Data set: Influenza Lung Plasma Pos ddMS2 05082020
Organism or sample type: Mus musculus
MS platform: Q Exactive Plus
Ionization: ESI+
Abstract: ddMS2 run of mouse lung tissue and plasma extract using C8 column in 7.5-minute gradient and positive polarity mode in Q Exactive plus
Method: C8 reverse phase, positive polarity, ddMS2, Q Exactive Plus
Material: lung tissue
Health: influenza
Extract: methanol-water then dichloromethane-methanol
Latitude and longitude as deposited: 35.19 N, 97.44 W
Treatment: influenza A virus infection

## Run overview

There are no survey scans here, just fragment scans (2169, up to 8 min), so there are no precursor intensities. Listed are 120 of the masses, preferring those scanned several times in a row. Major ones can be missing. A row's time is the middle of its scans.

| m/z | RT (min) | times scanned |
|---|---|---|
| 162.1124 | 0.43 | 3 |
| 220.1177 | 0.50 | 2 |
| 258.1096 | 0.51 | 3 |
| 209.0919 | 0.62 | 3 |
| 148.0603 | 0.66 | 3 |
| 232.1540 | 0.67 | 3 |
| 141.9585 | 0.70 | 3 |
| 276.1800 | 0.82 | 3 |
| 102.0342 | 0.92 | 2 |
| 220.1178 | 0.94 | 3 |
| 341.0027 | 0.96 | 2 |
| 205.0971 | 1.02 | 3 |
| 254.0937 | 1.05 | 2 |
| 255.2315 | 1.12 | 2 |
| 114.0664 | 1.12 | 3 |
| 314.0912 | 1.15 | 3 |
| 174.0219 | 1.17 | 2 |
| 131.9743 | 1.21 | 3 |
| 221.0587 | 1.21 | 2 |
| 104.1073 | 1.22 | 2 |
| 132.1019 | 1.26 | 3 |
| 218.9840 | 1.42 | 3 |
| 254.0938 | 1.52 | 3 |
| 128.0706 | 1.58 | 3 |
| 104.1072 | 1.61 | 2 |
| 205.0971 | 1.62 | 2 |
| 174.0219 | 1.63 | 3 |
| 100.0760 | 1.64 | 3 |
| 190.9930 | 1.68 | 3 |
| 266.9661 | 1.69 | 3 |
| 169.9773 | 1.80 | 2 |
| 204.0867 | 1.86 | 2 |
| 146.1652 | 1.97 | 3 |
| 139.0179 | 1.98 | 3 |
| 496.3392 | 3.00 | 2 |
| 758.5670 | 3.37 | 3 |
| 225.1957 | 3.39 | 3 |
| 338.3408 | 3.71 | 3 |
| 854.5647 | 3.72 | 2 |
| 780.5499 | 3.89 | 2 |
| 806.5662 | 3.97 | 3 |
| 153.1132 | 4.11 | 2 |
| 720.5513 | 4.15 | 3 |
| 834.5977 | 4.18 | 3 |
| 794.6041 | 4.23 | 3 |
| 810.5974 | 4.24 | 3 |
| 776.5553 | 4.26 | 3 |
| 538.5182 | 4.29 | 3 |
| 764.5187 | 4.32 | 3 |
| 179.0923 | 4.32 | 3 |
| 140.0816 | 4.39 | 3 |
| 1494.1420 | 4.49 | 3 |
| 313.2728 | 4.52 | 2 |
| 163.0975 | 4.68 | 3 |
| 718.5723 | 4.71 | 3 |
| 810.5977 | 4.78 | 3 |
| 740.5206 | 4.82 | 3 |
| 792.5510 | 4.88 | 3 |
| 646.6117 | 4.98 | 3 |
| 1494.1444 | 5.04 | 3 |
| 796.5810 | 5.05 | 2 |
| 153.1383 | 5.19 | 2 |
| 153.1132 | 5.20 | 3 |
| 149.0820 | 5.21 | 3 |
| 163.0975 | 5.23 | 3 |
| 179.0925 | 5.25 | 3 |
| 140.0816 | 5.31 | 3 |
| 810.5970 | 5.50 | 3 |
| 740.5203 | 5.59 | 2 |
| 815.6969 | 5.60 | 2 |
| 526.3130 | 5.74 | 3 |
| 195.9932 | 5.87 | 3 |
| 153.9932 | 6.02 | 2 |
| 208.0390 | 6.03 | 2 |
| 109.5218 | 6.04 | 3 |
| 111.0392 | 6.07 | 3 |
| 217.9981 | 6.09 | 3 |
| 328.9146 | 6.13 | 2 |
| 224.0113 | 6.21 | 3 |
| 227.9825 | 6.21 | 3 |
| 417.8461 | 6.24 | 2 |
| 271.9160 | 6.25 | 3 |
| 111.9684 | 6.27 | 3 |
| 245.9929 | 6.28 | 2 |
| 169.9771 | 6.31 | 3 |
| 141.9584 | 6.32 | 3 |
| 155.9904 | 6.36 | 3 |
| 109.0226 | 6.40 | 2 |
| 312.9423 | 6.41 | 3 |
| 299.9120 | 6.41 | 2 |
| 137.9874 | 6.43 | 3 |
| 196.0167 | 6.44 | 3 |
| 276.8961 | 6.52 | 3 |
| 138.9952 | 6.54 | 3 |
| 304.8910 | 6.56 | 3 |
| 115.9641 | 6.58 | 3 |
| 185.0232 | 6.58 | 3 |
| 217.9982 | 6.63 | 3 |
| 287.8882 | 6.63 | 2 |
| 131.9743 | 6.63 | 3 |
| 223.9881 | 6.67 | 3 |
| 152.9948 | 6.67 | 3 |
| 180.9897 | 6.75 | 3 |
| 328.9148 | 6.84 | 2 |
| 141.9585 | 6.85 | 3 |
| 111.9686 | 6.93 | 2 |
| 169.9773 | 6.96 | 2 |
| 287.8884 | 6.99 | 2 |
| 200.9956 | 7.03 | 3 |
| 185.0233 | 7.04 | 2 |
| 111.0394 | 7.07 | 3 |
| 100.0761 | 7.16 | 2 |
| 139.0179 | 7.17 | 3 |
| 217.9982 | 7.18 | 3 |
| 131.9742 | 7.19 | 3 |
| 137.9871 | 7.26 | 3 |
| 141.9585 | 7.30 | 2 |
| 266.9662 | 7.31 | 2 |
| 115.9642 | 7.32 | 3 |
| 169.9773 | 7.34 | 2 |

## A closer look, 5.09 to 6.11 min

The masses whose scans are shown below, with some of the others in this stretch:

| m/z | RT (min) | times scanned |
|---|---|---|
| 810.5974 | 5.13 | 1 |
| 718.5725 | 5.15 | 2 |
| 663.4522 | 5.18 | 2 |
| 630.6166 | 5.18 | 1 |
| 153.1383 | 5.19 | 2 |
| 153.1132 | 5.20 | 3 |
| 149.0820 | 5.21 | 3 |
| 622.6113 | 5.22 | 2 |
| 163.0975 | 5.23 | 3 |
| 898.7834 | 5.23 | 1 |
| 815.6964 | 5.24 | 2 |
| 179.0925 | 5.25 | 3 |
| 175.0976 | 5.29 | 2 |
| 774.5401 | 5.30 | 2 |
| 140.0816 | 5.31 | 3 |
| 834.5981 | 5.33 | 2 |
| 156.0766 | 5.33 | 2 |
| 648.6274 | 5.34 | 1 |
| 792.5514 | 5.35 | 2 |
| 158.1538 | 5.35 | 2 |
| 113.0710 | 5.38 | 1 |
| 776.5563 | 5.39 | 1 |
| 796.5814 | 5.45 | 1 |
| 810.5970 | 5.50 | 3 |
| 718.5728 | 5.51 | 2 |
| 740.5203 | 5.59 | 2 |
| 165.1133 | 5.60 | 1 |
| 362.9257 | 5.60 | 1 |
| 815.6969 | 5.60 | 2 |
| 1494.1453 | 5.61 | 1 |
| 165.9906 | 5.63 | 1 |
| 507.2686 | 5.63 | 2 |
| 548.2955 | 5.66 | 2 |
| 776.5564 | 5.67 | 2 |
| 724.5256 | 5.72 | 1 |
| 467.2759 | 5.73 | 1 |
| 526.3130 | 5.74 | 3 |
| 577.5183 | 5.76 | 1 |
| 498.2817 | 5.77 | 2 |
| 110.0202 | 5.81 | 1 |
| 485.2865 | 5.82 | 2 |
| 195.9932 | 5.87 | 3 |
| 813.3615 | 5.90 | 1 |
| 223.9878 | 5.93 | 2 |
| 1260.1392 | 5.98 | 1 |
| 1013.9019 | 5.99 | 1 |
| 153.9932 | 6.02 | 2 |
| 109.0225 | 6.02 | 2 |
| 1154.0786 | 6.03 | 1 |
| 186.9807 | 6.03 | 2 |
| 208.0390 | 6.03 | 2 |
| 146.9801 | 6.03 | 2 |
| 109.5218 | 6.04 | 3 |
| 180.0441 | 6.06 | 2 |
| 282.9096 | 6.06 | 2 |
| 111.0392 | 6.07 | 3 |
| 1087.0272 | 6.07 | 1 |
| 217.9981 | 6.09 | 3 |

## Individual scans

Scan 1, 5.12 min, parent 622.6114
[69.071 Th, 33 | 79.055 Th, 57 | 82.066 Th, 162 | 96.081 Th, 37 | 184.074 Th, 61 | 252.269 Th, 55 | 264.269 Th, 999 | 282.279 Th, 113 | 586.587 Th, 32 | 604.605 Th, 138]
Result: ceramide; Cer 18:1;O2/22:0; C40H79NO3; [M+H]+. Double-bond positions are not determined.
Annotated peaks:
79.055 C6H7+
82.066 C5H8N+
252.269 C17H34N+
264.269 C18H34N+
282.279 C18H36NO+
604.605 C40H78NO2+

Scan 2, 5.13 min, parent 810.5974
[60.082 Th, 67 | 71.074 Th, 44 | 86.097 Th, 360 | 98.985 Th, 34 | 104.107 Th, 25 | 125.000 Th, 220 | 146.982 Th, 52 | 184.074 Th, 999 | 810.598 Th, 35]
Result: Ion C46H85NO8P+, likely [M+H]+ of C46H84NO8P; structure open. Class: Glycerophospholipids.
Annotated peaks:
60.082 C3H10N+
86.097 C5H12N+
125.000 C2H6O4P+
184.074 C5H15NO4P+
810.598 C46H85NO8P+ precursor

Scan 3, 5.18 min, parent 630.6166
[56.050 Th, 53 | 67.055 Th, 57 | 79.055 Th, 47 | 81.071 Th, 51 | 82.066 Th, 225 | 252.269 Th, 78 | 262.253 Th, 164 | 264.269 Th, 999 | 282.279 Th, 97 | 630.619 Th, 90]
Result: Cer 18:1;O2/24:1, C42H81NO3, [M+H-H2O]+; ceramide by its class-specific fragments.
Annotated peaks:
56.050 C3H6N+
67.055 C5H7+
79.055 C6H7+
81.071 C6H9+
82.066 C5H8N+
252.269 C17H34N+
262.253 C18H32N+
264.269 C18H34N+
282.279 C18H36NO+
630.619 C42H80NO2+ precursor

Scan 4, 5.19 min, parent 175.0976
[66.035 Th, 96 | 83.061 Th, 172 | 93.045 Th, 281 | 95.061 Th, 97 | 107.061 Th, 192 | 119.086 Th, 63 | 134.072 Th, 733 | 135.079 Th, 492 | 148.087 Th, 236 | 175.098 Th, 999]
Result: Composition C9H11N4+; not identified further.
Annotated peaks:
66.035 C4H4N+
83.061 C4H7N2+
93.045 C5H5N2+
95.061 C5H7N2+
107.061 C6H7N2+
134.072 C7H8N3+
135.079 C7H9N3+•
148.087 C8H10N3+
175.098 C9H11N4+ precursor

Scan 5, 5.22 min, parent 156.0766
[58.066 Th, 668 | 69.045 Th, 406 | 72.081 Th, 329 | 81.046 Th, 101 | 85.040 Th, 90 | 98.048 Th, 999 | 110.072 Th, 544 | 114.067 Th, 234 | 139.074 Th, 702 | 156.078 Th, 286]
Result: Ion C6H10N3O2+, likely [M+H]+ of C6H9N3O2; structure open.
Possible structures for C6H9N3O2 [M+H]+ (probability):
histidine, NC(Cc1c[nH]cn1)C(=O)O, p=0.36
none of these, p=0.64
Annotated peaks:
58.066 C3H8N+
69.045 C3H5N2+
72.081 C4H10N+
81.046 C4H5N2+
85.040 C3H5N2O+
110.072 C5H8N3+
114.067 C4H8N3O+
139.074 C6H9N3O+•
156.078 C6H10N3O2+ precursor

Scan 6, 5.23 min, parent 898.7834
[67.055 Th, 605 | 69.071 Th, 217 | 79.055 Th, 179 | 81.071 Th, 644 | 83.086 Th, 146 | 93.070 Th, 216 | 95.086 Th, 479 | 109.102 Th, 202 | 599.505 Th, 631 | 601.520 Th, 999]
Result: Lipid: TG 54:5 (C57H100O6, [M+NH4]+).
Annotated peaks:
67.055 C5H7+
69.071 C5H9+
79.055 C6H7+
81.071 C6H9+
83.086 C6H11+
93.070 C7H9+
95.086 C7H11+
109.102 C8H13+
599.505 C39H67O4+
601.520 C39H69O4+

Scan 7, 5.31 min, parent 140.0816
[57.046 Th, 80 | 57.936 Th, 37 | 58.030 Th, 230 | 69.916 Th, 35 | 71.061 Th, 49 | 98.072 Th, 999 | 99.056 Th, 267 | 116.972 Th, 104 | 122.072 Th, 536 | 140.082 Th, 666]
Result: Ion C6H10N3O+, likely [M+H]+ of C6H9N3O; structure open.
Annotated peaks:
57.046 C2H5N2+
58.030 C2H4NO+
71.061 C3H7N2+
98.072 C4H8N3+
99.056 C4H7N2O+
122.072 C6H8N3+
140.082 C6H10N3O+ precursor

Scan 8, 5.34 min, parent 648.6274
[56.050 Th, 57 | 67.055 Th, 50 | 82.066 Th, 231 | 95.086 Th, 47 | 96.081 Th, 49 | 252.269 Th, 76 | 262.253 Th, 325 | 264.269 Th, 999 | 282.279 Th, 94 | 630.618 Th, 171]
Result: ceramide; Cer 42:2;O2; C42H81NO3; [M+H]+. Sum composition; the individual chains are not resolved.
Annotated peaks:
56.050 C3H6N+
67.055 C5H7+
82.066 C5H8N+
95.086 C7H11+
96.081 C6H10N+
252.269 C17H34N+
262.253 C18H32N+
264.269 C18H34N+
630.618 C42H80NO2+

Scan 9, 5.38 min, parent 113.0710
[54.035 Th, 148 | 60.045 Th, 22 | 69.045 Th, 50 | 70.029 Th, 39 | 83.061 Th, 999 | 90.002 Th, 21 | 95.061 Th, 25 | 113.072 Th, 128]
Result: Composition C5H9N2O+; not identified further.
Possible structures for C5H8N2O [M+H]+ (probability):
2H-pyrimidin-1-ylmethanol, OCN1C=CC=NC1, p=0.24
N#CCCN1COC1 (in silico), p=0.03
none of these, p=0.73
Annotated peaks:
54.035 C3H4N+
69.045 C3H5N2+
83.061 C4H7N2+
113.072 C5H9N2O+ precursor

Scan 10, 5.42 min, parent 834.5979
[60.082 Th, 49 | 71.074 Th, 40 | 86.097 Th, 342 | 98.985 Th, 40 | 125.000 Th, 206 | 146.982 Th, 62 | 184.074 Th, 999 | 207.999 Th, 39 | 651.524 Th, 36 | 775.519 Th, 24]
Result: Lipid PC 40:6 (C48H84NO8P, [M+H]+); chains and positions are not fixed.
Annotated peaks:
60.082 C3H10N+
86.097 C5H12N+
125.000 C2H6O4P+
184.074 C5H15NO4P+

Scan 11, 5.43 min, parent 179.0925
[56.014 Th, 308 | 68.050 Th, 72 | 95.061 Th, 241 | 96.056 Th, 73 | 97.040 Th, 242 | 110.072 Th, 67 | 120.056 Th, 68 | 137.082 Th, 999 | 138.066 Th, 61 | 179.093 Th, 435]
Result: Composition C8H11N4O+; not identified further. Class: Azoles.
Annotated peaks:
56.014 C2H2NO+
68.050 C4H6N+
95.061 C5H7N2+
96.056 C4H6N3+
97.040 C4H5N2O+
110.072 C5H8N3+
120.056 C6H6N3+
137.082 C6H9N4+
138.066 C6H8N3O+
179.093 C8H11N4O+ precursor

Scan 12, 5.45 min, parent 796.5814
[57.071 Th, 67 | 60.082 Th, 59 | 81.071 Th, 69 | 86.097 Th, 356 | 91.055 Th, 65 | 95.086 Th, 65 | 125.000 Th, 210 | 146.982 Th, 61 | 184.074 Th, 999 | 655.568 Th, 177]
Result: Composition C45H83NO8P+; not identified further. Class: Glycerophospholipids.
Annotated peaks:
57.071 C4H9+
60.082 C3H10N+
81.071 C6H9+
86.097 C5H12N+
91.055 C7H7+
95.086 C7H11+
125.000 C2H6O4P+
184.074 C5H15NO4P+
655.568 C43H75O4+

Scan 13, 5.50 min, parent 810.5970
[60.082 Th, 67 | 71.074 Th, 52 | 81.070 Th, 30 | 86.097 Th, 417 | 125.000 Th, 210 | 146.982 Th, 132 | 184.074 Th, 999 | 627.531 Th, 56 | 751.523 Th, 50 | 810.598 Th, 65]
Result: Ion C46H85NO8P+, likely [M+H]+ of C46H84NO8P; structure open. Class: Glycerophospholipids.
Annotated peaks:
60.082 C3H10N+
86.097 C5H12N+
125.000 C2H6O4P+
184.074 C5H15NO4P+
810.598 C46H85NO8P+ precursor

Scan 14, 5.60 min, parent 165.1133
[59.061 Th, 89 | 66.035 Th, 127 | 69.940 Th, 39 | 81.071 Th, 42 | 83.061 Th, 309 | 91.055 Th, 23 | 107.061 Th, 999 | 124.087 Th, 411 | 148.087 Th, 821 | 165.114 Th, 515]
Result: Composition C8H13N4+; not identified further.
Annotated peaks:
59.061 C2H7N2+
66.035 C4H4N+
81.071 C6H9+
83.061 C4H7N2+
107.061 C6H7N2+
124.087 C6H10N3+
148.087 C8H10N3+
165.114 C8H13N4+ precursor

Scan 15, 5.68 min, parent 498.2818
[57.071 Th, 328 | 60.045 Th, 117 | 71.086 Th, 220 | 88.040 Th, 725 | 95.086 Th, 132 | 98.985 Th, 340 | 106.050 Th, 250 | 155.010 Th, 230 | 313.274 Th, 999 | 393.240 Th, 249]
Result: Lipid LPS 16:0 (C22H44NO9P, [M+H]+); chains and positions are not fixed.
Annotated peaks:
57.071 C4H9+
60.045 C2H6NO+
71.086 C5H11+
88.040 C3H6NO2+
95.086 C7H11+
98.985 H4O4P+
106.050 C3H8NO3+
155.010 C3H8O5P+
313.274 C19H37O3+
393.240 C19H38O6P+

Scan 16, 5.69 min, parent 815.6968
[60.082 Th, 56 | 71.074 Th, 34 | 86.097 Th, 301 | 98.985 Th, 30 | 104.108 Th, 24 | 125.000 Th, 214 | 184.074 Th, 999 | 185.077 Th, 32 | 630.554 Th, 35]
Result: SM 42:1;O2, C47H95N2O6P, [M+H]+; sphingomyelin by its class-specific fragments. Sum composition; the individual chains are not resolved.
Annotated peaks:
60.082 C3H10N+
86.097 C5H12N+
125.000 C2H6O4P+
184.074 C5H15NO4P+

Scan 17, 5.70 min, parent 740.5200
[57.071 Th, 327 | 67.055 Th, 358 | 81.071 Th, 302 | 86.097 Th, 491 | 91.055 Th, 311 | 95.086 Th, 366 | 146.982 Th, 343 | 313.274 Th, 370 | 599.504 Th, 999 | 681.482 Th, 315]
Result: Composition C41H75NO8P+; not identified further. Class: Glycerophospholipids.
Annotated peaks:
57.071 C4H9+
67.055 C5H7+
81.071 C6H9+
86.097 C5H12N+
91.055 C7H7+
95.086 C7H11+
313.274 C19H37O3+
599.504 C39H67O4+

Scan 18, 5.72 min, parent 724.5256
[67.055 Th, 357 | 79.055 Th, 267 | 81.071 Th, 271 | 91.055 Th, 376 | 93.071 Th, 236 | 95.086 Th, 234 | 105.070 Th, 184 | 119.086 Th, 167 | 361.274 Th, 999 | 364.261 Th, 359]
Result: Composition C41H75NO7P+; not identified further. Class: Glycerophospholipids.
Annotated peaks:
67.055 C5H7+
79.055 C6H7+
81.071 C6H9+
91.055 C7H7+
93.071 C7H9+
95.086 C7H11+
105.070 C8H9+
119.086 C9H11+
361.274 C23H37O3+
364.261 C18H39NO4P+

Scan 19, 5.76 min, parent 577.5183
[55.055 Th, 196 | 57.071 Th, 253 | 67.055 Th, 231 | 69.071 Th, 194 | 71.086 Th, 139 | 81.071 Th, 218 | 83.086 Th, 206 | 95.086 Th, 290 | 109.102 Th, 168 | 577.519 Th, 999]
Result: [M+H-H2O]+ of DG 34:1, C37H70O5; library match, given at the level the spectrum supports. Class: diacylglycerol.
Annotated peaks:
55.055 C4H7+
57.071 C4H9+
67.055 C5H7+
69.071 C5H9+
71.086 C5H11+
81.071 C6H9+
83.086 C6H11+
95.086 C7H11+
109.102 C8H13+
577.519 C37H69O4+ precursor

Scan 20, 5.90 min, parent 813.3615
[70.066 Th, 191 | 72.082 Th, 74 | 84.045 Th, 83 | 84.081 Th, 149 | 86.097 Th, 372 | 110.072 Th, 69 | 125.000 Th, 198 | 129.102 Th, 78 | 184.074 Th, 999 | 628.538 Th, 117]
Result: Small ions: 110.072 C5H8N3+, 86.097 C5H12N+, 84.081 C5H10N+, 84.045 C4H6NO+, 72.082 C4H10N+, 70.066 C4H8N+. Commonly read as 70.066 (proline immonium), though other structures fit.

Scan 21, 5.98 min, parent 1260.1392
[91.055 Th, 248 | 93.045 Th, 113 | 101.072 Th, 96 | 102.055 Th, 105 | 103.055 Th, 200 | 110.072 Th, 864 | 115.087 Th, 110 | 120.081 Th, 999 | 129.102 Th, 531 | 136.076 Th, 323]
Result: Small ions: 120.081 C8H10N+, 115.087 C5H11N2O+, 110.072 C5H8N3+, 103.055 C8H7+, 102.055 C4H8NO2+, 101.072 C4H9N2O+, 93.045 C5H5N2+, 91.055 C7H7+. Commonly read as 120.081 (phenylalanine immonium), 110.072 (histidine immonium), 91.055 (benzyl or tropylium), though other structures fit.

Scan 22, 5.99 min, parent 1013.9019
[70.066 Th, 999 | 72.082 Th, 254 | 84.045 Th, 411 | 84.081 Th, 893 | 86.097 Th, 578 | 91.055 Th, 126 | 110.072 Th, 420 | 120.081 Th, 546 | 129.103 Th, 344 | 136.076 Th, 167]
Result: Small ions: 120.081 C8H10N+, 110.072 C5H8N3+, 91.055 C7H7+, 86.097 C5H12N+, 84.081 C5H10N+, 84.045 C4H6NO+, 72.082 C4H10N+, 70.066 C4H8N+. Commonly read as 120.081 (phenylalanine immonium), 110.072 (histidine immonium), 86.097 (leucine or isoleucine immonium), though other structures fit.

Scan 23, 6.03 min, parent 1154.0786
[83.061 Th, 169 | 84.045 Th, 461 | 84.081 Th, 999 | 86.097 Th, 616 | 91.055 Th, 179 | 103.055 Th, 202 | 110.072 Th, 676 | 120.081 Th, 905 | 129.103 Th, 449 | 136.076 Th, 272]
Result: Small ions: 120.081 C8H10N+, 110.072 C5H8N3+, 103.055 C8H7+, 91.055 C7H7+, 86.097 C5H12N+, 84.081 C5H10N+, 84.045 C4H6NO+, 83.061 C4H7N2+. Commonly read as 120.081 (phenylalanine immonium), 110.072 (histidine immonium), 91.055 (benzyl or tropylium), though other structures fit.

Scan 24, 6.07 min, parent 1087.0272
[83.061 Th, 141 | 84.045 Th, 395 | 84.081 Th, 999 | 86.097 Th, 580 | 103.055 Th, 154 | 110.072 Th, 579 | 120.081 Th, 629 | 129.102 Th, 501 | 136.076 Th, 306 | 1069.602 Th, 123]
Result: Small ions: 120.081 C8H10N+, 110.072 C5H8N3+, 103.055 C8H7+, 86.097 C5H12N+, 84.081 C5H10N+, 84.045 C4H6NO+, 83.061 C4H7N2+. Commonly read as 120.081 (phenylalanine immonium), 110.072 (histidine immonium), 86.097 (leucine or isoleucine immonium), though other structures fit.

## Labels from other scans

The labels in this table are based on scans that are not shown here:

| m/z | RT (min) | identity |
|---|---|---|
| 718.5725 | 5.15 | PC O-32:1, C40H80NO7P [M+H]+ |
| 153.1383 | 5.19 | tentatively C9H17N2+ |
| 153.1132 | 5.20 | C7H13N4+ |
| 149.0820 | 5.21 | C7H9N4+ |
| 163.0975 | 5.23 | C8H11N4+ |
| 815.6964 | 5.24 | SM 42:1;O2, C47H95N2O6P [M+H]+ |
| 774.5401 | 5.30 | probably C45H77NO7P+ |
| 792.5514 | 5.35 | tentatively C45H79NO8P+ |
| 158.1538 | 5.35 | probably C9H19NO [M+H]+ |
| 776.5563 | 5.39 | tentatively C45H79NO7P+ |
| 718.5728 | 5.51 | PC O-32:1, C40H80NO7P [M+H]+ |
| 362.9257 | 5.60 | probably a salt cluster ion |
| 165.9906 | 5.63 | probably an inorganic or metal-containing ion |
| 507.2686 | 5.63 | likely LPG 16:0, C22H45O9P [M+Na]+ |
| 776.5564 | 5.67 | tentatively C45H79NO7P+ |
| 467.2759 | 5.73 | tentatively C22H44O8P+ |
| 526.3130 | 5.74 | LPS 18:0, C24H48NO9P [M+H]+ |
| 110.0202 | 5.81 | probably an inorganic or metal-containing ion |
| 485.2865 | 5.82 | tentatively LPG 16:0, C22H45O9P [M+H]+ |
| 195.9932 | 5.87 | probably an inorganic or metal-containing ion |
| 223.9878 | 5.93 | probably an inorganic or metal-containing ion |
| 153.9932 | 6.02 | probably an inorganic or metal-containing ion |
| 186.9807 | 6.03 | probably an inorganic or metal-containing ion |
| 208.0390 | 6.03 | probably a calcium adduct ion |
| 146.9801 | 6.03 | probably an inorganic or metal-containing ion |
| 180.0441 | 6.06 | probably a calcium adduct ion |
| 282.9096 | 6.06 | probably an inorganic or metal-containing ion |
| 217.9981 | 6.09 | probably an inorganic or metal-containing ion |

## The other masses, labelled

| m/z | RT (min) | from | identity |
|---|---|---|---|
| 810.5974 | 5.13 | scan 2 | probably C46H84NO8P [M+H]+ |
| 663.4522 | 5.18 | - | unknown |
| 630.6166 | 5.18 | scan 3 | Cer 18:1;O2/24:1, C42H81NO3 [M+H-H2O]+ |
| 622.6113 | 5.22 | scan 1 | Cer 18:1;O2/22:0, C40H79NO3 [M+H]+ |
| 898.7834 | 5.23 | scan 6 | TG 54:5, C57H100O6 [M+NH4]+ |
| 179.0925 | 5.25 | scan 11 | C8H11N4O+ |
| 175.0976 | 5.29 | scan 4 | C9H11N4+ |
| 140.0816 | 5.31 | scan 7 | probably C6H9N3O [M+H]+ |
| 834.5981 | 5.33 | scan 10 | PC 40:6, C48H84NO8P [M+H]+ |
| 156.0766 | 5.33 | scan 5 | probably C6H9N3O2 [M+H]+ |
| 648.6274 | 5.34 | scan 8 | Cer 42:2;O2, C42H81NO3 [M+H]+ |
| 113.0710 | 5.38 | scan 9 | C5H9N2O+ |
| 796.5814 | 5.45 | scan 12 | C45H83NO8P+ |
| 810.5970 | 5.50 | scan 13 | probably C46H84NO8P [M+H]+ |
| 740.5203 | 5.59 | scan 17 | C41H75NO8P+ |
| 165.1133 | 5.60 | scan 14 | C8H13N4+ |
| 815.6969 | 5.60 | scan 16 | SM 42:1;O2, C47H95N2O6P [M+H]+ |
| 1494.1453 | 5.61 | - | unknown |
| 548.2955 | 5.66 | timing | probably [M+Na]+ of the molecule that gives 526.3130 (LPS 18:0) |
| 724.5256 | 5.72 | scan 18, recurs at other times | C41H75NO7P+ (perhaps background, or a peak's tail) |
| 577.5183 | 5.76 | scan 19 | putatively DG 34:1, C37H70O5 [M+H-H2O]+ |
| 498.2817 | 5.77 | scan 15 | LPS 16:0, C22H44NO9P [M+H]+ |
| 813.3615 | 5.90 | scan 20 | unknown |
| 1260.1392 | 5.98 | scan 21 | unknown |
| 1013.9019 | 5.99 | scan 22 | unknown |
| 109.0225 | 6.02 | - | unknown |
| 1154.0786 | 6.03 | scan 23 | unknown |
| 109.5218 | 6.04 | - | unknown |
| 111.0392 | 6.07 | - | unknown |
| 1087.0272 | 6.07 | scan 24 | unknown |

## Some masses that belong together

- At 5.74 min, 2 masses probably come from one molecule, LPS 18:0 (C24H48NO9P): 526.3130 [M+H]+ and 548.2955 [M+Na]+.